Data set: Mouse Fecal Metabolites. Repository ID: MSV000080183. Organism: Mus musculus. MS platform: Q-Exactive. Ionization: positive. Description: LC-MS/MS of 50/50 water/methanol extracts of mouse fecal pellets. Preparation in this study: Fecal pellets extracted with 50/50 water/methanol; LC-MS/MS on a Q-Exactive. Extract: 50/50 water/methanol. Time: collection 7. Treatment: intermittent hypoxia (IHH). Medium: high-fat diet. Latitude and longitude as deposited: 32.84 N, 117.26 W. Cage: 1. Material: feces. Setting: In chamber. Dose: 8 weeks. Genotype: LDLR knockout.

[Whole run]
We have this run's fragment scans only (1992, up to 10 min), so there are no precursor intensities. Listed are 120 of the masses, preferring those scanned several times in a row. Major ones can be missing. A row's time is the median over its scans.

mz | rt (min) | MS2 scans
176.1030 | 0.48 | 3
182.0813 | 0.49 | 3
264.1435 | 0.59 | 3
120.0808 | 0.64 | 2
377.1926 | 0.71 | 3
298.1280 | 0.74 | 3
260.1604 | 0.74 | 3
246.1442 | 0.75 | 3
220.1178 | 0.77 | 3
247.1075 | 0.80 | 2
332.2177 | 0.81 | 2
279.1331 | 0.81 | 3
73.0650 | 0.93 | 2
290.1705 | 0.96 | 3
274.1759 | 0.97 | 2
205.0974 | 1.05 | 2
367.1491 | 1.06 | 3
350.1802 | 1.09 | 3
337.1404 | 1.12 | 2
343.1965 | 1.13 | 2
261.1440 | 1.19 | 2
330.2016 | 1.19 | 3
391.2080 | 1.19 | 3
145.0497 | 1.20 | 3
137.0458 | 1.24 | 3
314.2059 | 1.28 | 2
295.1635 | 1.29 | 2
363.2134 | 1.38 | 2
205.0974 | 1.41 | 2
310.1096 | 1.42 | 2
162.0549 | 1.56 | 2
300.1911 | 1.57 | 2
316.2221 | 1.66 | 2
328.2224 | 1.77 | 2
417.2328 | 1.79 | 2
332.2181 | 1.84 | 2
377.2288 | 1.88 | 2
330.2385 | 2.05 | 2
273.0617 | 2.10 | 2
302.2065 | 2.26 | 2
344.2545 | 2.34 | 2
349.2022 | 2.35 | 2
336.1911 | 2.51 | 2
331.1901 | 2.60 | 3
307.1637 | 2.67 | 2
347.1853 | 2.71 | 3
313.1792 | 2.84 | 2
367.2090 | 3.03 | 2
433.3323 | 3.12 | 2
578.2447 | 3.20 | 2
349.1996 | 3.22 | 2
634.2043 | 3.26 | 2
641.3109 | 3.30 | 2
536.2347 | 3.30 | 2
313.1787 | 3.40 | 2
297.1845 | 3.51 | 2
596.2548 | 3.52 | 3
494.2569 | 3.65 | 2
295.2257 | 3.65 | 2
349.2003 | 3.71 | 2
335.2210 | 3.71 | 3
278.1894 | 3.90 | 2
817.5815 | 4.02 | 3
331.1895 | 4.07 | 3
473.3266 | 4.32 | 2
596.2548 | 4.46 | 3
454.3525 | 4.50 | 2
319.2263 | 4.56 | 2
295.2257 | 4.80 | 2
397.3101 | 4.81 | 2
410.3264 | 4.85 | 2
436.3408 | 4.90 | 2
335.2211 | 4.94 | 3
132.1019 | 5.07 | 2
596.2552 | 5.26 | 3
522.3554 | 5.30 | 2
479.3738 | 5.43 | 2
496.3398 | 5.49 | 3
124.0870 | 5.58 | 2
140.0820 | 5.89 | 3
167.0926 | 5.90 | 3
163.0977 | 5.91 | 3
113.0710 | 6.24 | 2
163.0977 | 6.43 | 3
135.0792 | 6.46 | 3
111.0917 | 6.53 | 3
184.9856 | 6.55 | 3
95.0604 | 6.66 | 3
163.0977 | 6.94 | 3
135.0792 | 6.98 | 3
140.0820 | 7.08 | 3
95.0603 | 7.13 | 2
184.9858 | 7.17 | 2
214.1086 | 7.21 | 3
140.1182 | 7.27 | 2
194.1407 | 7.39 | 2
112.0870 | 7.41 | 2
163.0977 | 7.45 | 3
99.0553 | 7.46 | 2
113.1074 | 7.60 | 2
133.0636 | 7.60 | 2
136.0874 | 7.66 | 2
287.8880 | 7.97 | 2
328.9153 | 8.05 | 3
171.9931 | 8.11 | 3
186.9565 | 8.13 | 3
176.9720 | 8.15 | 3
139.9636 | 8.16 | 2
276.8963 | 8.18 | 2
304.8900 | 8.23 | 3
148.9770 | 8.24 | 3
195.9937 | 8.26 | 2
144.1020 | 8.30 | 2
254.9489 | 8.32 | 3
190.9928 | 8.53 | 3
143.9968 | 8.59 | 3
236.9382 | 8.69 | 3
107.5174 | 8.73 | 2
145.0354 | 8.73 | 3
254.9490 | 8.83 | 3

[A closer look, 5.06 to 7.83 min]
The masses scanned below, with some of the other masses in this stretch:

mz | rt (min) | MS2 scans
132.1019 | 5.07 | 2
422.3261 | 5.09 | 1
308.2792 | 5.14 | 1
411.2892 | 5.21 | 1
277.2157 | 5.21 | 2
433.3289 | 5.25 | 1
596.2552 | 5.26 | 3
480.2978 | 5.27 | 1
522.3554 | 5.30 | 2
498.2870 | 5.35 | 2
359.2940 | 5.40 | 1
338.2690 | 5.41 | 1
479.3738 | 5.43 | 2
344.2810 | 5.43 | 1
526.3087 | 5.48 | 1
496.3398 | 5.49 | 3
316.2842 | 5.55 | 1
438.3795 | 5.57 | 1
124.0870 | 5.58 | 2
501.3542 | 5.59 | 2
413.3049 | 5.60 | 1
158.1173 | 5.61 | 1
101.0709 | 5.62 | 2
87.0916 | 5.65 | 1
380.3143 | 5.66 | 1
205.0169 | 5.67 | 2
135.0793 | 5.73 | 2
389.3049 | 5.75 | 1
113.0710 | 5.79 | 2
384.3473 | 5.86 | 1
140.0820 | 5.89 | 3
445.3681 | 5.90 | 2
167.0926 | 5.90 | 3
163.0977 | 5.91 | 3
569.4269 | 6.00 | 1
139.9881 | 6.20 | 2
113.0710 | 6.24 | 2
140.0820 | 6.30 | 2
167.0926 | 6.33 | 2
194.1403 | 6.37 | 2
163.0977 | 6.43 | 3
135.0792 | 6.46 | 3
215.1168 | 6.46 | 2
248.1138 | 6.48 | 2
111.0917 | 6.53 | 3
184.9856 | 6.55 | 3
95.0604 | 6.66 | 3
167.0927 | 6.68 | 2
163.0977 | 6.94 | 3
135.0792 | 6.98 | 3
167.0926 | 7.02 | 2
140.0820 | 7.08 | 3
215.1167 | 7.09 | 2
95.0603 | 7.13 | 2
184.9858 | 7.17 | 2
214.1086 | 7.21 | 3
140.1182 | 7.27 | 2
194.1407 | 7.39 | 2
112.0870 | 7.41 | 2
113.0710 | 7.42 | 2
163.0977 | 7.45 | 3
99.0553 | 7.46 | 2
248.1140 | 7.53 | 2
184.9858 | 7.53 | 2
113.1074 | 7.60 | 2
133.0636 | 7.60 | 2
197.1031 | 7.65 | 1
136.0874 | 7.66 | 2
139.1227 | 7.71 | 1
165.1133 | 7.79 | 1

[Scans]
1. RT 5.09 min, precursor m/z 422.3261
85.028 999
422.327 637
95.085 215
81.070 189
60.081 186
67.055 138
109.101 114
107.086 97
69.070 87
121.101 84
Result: Composition C25H44NO4+; not identified further. Estimated probability 1.00. Class: Fatty Acyls.
Peak assignments: 422.327 = C25H44NO4+ (precursor); 121.101 = C9H13+; 109.101 = C8H13+; 107.086 = C8H11+; 95.085 = C7H11+; 85.028 = C4H5O2+; 81.070 = C6H9+; 69.070 = C5H9+; 67.055 = C5H7+; 60.081 = C3H10N+

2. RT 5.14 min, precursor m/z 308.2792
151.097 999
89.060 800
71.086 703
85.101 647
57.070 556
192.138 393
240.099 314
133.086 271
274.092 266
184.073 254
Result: C16H38NO4+; most likely C16H34O4 as [M+NH4]+. No structure assigned. Estimated probability 0.92. Class: Organooxygen compounds.
Peak assignments: 151.097 = C6H15O4+; 85.101 = C6H13+; 71.086 = C5H11+; 57.070 = C4H9+
Chance of each structure for C16H34O4 [M+NH4]+: 2-[2-(2-decoxyethoxy)ethoxy]ethanol, CCCCCCCCCCOCCOCCOCCO, p=32%; 2-[2-[2-(7-methylnonoxy)ethoxy]ethoxy]ethanol, CCC(C)CCCCCCOCCOCCOCCO, p=6%; 2-[2-[2-(8-methylnonoxy)ethoxy]ethoxy]ethanol, CC(C)CCCCCCCOCCOCCOCCO, p=5%; 2-[2-[2-(3-methylnonoxy)ethoxy]ethoxy]ethanol, CCCCCCC(C)CCOCCOCCOCCO, p=4%; 2-[2-[2-(2-methylnonoxy)ethoxy]ethoxy]ethanol, CCCCCCCC(C)COCCOCCOCCO, p=3%; none of these, p=50%

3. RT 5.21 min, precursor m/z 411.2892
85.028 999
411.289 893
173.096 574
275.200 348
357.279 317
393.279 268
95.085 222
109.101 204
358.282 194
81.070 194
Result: The ion is best explained as C27H39O3+.
Peak assignments: 411.289 = C27H39O3+ (precursor); 393.279 = C27H37O2+ (loss of H2O); 357.279 = C24H37O2+ (loss of C3H2O); 275.200 = C18H27O2+; 173.096 = C12H13O+; 109.101 = C8H13+; 95.085 = C7H11+; 85.028 = C4H5O2+; 81.070 = C6H9+

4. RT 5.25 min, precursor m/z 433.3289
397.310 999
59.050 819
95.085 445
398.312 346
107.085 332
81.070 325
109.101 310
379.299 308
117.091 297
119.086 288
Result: Composition C27H45O4+; not identified further. Estimated probability 1.00. Class: Steroids and steroid derivatives.
Peak assignments: 397.310 = C27H41O2+ (loss of 2 H2O); 379.299 = C27H39O+ (loss of 3 H2O); 119.086 = C9H11+; 117.091 = C6H13O2+; 109.101 = C8H13+; 107.085 = C8H11+; 95.085 = C7H11+; 81.070 = C6H9+; 59.050 = C3H7O+

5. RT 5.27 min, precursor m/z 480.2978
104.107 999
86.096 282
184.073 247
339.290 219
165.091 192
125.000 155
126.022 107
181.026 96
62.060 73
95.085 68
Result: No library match. No formula scored well. Small ions: 104.107 C5H14NO+, 95.085 C7H11+, 86.096 C5H12N+, 62.060 C2H8NO+.

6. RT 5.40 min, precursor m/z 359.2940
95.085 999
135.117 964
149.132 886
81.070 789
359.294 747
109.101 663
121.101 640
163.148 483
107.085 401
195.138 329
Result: Composition C24H39O2+; not identified further. Estimated probability 1.00. Class: Steroids and steroid derivatives.
Peak assignments: 359.294 = C24H39O2+ (precursor); 195.138 = C12H19O2+; 163.148 = C12H19+; 149.132 = C11H17+; 135.117 = C10H15+; 121.101 = C9H13+; 109.101 = C8H13+; 107.085 = C8H11+; 95.085 = C7H11+; 81.070 = C6H9+

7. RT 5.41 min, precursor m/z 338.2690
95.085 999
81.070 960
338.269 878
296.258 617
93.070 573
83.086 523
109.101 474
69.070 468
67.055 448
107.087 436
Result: Composition C20H36NO3+; not identified further. Estimated probability 0.99.
Peak assignments: 338.269 = C20H36NO3+ (precursor); 296.258 = C18H34NO2+ (loss of C2H2O); 109.101 = C8H13+; 95.085 = C7H11+; 93.070 = C7H9+; 83.086 = C6H11+; 81.070 = C6H9+; 69.070 = C5H9+; 67.055 = C5H7+

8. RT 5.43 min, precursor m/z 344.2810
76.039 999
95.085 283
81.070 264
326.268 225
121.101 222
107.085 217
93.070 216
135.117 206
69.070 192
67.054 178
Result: Composition C19H38NO4+; not identified further. Estimated probability 1.00. Class: Carboxylic acids and derivatives.
Peak assignments: 326.268 = C19H36NO3+ (loss of H2O); 135.117 = C10H15+; 121.101 = C9H13+; 107.085 = C8H11+; 95.085 = C7H11+; 93.070 = C7H9+; 81.070 = C6H9+; 76.039 = C2H6NO2+; 69.070 = C5H9+; 67.054 = C5H7+

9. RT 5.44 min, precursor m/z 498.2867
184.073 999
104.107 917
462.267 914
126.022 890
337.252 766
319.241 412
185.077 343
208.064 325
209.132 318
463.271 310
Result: Formula only (level 4): ion C26H44NO6S+; adduct uncertain.
Peak assignments: 462.267 = C26H40NO4S+ (loss of 2 H2O); 337.252 = C24H33O+; 319.241 = C24H31+; 209.132 = C16H17+; 208.064 = C7H14NO4S+; 126.022 = C2H8NO3S+; 104.107 = C5H14NO+

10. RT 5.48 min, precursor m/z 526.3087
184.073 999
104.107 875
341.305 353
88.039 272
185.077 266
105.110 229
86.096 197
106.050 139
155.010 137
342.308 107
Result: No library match. No formula scored well. Small ions: 106.050 C3H8NO3+, 104.107 C5H14NO+, 88.039 C3H6NO2+, 86.096 C5H12N+.

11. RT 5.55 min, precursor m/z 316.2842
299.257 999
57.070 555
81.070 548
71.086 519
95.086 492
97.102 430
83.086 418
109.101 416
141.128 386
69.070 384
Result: Composition C18H38NO3+; not identified further. Estimated probability 1.00.
Peak assignments: 299.257 = C18H35O3+ (loss of NH3); 141.128 = C9H17O+; 109.101 = C8H13+; 95.086 = C7H11+; 83.086 = C6H11+; 81.070 = C6H9+; 71.086 = C5H11+; 69.070 = C5H9+; 57.070 = C4H9+

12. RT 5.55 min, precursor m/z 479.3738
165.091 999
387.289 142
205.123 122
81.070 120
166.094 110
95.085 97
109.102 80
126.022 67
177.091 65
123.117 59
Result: C29H51O5+; most likely C29H50O5 as [M+H]+. No structure assigned. Estimated probability 0.97. Class: Prenol lipids.
Peak assignments: 205.123 = C13H17O2+; 177.091 = C11H13O2+; 165.091 = C10H13O2+; 123.117 = C9H15+; 95.085 = C7H11+; 81.070 = C6H9+

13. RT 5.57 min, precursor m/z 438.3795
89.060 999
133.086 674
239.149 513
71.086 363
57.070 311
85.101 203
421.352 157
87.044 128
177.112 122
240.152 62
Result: C23H52NO6+; most likely C23H48O6 as [M+NH4]+. No structure assigned. Estimated probability 0.98. Class: Organooxygen compounds.
Peak assignments: 421.352 = C23H49O6+ (loss of NH3); 239.149 = C10H23O6+; 87.044 = C4H7O2+; 85.101 = C6H13+; 71.086 = C5H11+; 57.070 = C4H9+

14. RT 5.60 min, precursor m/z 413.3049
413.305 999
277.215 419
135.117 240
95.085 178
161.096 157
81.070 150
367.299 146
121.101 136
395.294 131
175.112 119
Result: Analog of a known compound (CC(CCC(=O)O)C1CCC2C3=CC=C4CC(=O)CCC4(C)C3CCC21C); mass difference +42.0470, +C3H6. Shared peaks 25, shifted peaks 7. So [M+H]+ of C27H40O3. The link is tentative.
Peak assignments: 413.305 = C27H41O3+ (precursor); 395.294 = C27H39O2+ (loss of H2O); 277.215 = C18H29O2+; 175.112 = C12H15O+; 161.096 = C11H13O+; 135.117 = C10H15+; 121.101 = C9H13+; 95.085 = C7H11+

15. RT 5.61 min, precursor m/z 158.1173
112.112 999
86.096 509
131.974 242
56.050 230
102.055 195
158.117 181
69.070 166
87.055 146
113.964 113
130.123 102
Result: Composition C8H16NO2+; not identified further. Estimated probability 0.99.
Peak assignments: 158.117 = C8H16NO2+ (precursor); 130.123 = C7H16NO+ (loss of CO); 112.112 = C7H14N+ (loss of CH2O2); 102.055 = C4H8NO2+ (loss of C4H8); 86.096 = C5H12N+ (loss of C3H4O2); 69.070 = C5H9+ (loss of C3H7NO2); 56.050 = C3H6N+

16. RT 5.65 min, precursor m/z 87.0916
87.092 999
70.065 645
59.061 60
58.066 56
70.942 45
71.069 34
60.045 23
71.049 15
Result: Composition C4H11N2+; not identified further. Estimated probability 1.00.
Peak assignments: 87.092 = C4H11N2+ (precursor); 70.065 = C4H8N+ (loss of NH3); 59.061 = C2H7N2+ (loss of C2H4); 58.066 = C3H8N+ (loss of CH3N)

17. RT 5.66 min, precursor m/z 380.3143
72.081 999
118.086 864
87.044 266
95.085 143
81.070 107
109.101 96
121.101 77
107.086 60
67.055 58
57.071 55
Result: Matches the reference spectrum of FA 18:2 amide of norvaline: C23H41NO3, ion [M+H]+. Double-bond position and branching are not determined.
Peak assignments: 121.101 = C9H13+; 118.086 = C5H12NO2+; 109.101 = C8H13+; 107.086 = C8H11+; 95.085 = C7H11+; 87.044 = C4H7O2+; 81.070 = C6H9+; 72.081 = C4H10N+; 67.055 = C5H7+; 57.071 = C4H9+

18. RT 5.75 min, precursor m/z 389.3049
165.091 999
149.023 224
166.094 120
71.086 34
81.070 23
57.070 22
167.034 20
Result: C25H41O3+; most likely C25H40O3 as [M+H]+. No structure assigned. Estimated probability 0.90. Class: Benzopyrans.
Peak assignments: 165.091 = C10H13O2+; 149.023 = C8H5O3+
Chance of each structure for C25H40O3 [M+H]+: CC(=O)C(C)CCCC(C)CCCC1(C)CCc2c(C)c(O)c(C)c(C)c2O1, p=45%; CCCCCCCCCCC1(C)CCc2c(C)c(OC(C)=O)c(C)c(C)c2O1, p=4%; Cc1c(C)c2c(c(C)c1O)CCC(C)(CCCC(C)CCCC(C)CC=O)O2 (in silico), p=3%; none of these, p=48%

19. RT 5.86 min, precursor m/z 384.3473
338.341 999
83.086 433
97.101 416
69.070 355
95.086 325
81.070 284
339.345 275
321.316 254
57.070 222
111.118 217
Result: C23H46NO3+; most likely C23H45NO3 as [M+H]+. No structure assigned. Estimated probability 0.98.
Peak assignments: 338.341 = C22H44NO+ (loss of CH2O2); 321.316 = C22H41O+ (loss of CH5NO2); 97.101 = C7H13+; 95.086 = C7H11+; 83.086 = C6H11+; 81.070 = C6H9+; 69.070 = C5H9+; 57.070 = C4H9+

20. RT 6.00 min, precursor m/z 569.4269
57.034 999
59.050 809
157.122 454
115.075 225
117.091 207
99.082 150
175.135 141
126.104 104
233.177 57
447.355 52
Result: Tentative composition C29H61O10+. Estimated probability 0.74.
Peak assignments: 157.122 = C9H17O2+; 117.091 = C6H13O2+; 115.075 = C6H11O2+; 59.050 = C3H7O+; 57.034 = C3H5O+
Chance of each structure for C29H60O10 [M+H]+: CCOCC(C)OCC(C)OCC(C)OCC(C)OCC(C)OCC(C)OCC(C)OCC(C)OCC(C)O, p=29%; CCOC(C)COC(C)COC(C)COC(C)COC(C)COC(C)COC(C)COC(C)COC(C)CO, p=29%; none of these, p=42%

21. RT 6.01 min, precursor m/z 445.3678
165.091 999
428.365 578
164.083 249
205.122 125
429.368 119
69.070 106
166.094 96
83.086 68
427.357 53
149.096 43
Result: C29H49O3+; most likely C29H48O3 as [M+H]+. No structure assigned. Estimated probability 0.88.
Peak assignments: 428.365 = C29H48O2+•; 427.357 = C29H47O2+ (loss of H2O); 205.122 = C13H17O2+; 165.091 = C10H13O2+; 164.083 = C10H12O2+•; 149.096 = C10H13O+; 83.086 = C6H11+; 69.070 = C5H9+
Chance of each structure for C29H48O3 [M+H]+: Cc1c(C)c2c(c(C)c1O)CC(=O)C(C)(CCCC(C)CCCC(C)CCCC(C)C)O2, p=17%; Cc1c(C)c2c(c(C)c1O)CCC(C)(CCCC(C)CCCC(C)CCCC1(C)CO1)O2 (in silico), p=6%; none of these, p=77%

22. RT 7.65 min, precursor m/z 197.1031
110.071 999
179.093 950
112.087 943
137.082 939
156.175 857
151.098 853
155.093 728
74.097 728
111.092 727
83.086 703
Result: Tentative composition C8H13N4O2+. Estimated probability 0.54.
Peak assignments: 179.093 = C8H11N4O+ (loss of H2O); 155.093 = C6H11N4O+ (loss of C2H2O); 151.098 = C7H11N4+ (loss of CH2O2); 137.082 = C6H9N4+ (loss of C2H4O2); 112.087 = C5H10N3+ (loss of C3H3NO2); 111.092 = C6H11N2+ (loss of C2H2N2O2); 110.071 = C5H8N3+ (loss of C3H5NO2); 83.086 = C6H11+

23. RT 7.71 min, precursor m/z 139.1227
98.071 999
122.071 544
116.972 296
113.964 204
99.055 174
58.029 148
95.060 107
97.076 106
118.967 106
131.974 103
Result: Tentative composition C8H15N2+. This ion alone may not settle the call. Much of the strong signal is not assigned to this ion.

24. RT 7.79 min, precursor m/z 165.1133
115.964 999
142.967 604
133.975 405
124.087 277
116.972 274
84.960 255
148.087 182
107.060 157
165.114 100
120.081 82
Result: Composition C8H13N4+; not identified further. A better scan would help confirm this. Much of the strong signal is not assigned to this ion.

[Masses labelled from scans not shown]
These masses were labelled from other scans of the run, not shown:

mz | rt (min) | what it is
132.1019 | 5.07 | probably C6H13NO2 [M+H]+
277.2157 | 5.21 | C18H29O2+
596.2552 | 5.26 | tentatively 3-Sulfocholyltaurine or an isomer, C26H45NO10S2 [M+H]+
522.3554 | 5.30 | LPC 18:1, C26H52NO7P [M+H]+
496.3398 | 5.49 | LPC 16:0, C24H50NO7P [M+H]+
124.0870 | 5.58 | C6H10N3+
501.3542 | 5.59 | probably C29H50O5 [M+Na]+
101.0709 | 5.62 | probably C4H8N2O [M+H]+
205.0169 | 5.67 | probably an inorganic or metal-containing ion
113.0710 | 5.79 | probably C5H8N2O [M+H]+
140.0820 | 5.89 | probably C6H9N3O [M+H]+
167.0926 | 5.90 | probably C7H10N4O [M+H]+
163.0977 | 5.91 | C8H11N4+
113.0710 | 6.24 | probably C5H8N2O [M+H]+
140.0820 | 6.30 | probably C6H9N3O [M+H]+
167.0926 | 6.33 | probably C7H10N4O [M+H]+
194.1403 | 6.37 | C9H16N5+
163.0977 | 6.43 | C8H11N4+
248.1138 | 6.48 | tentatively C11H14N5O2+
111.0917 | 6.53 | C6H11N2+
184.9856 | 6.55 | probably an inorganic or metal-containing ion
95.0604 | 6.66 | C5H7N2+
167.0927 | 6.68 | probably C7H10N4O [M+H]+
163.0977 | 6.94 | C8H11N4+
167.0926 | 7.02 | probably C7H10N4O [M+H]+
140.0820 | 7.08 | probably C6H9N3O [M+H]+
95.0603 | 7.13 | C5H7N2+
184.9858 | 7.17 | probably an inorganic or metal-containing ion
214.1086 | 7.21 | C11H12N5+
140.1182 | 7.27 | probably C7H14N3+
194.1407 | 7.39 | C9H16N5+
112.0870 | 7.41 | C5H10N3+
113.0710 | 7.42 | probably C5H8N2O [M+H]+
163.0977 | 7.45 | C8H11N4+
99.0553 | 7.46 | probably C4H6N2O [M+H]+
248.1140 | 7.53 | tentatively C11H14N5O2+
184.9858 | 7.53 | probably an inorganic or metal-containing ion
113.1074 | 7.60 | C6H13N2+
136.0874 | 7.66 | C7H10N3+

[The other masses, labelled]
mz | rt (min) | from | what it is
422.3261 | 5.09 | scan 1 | C25H44NO4+
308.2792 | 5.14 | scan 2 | probably C16H34O4 [M+NH4]+
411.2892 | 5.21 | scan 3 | C27H39O3+
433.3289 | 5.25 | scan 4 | C27H45O4+
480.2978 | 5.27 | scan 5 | unknown
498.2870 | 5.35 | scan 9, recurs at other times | C26H44NO6S+ (perhaps background, or a peak's tail)
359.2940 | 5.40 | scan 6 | C24H39O2+
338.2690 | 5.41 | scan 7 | C20H36NO3+
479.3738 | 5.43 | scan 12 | probably C29H50O5 [M+H]+
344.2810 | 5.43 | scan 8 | C19H38NO4+
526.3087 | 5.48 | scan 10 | unknown
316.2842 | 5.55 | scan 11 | C18H38NO3+
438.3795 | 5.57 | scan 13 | probably C23H48O6 [M+NH4]+
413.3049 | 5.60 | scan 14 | probably C27H40O3 [M+H]+
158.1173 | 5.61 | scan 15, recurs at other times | C8H16NO2+ (perhaps background, or a peak's tail)
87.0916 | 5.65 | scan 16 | C4H11N2+
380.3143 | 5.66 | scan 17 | putatively FA 18:2 amide of norvaline, C23H41NO3 [M+H]+
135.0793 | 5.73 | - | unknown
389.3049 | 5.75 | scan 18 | probably C25H40O3 [M+H]+
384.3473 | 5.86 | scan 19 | probably C23H45NO3 [M+H]+
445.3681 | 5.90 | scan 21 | probably C29H48O3 [M+H]+
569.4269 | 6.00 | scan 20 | tentatively C29H61O10+
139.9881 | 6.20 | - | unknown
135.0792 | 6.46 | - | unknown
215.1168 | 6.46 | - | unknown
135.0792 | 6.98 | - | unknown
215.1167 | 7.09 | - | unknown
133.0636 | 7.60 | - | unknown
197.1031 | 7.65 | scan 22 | tentatively C8H13N4O2+
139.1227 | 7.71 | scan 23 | tentatively C8H15N2+ (the spectrum may be mixed)
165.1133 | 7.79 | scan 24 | probably C8H13N4+ (the spectrum may be mixed)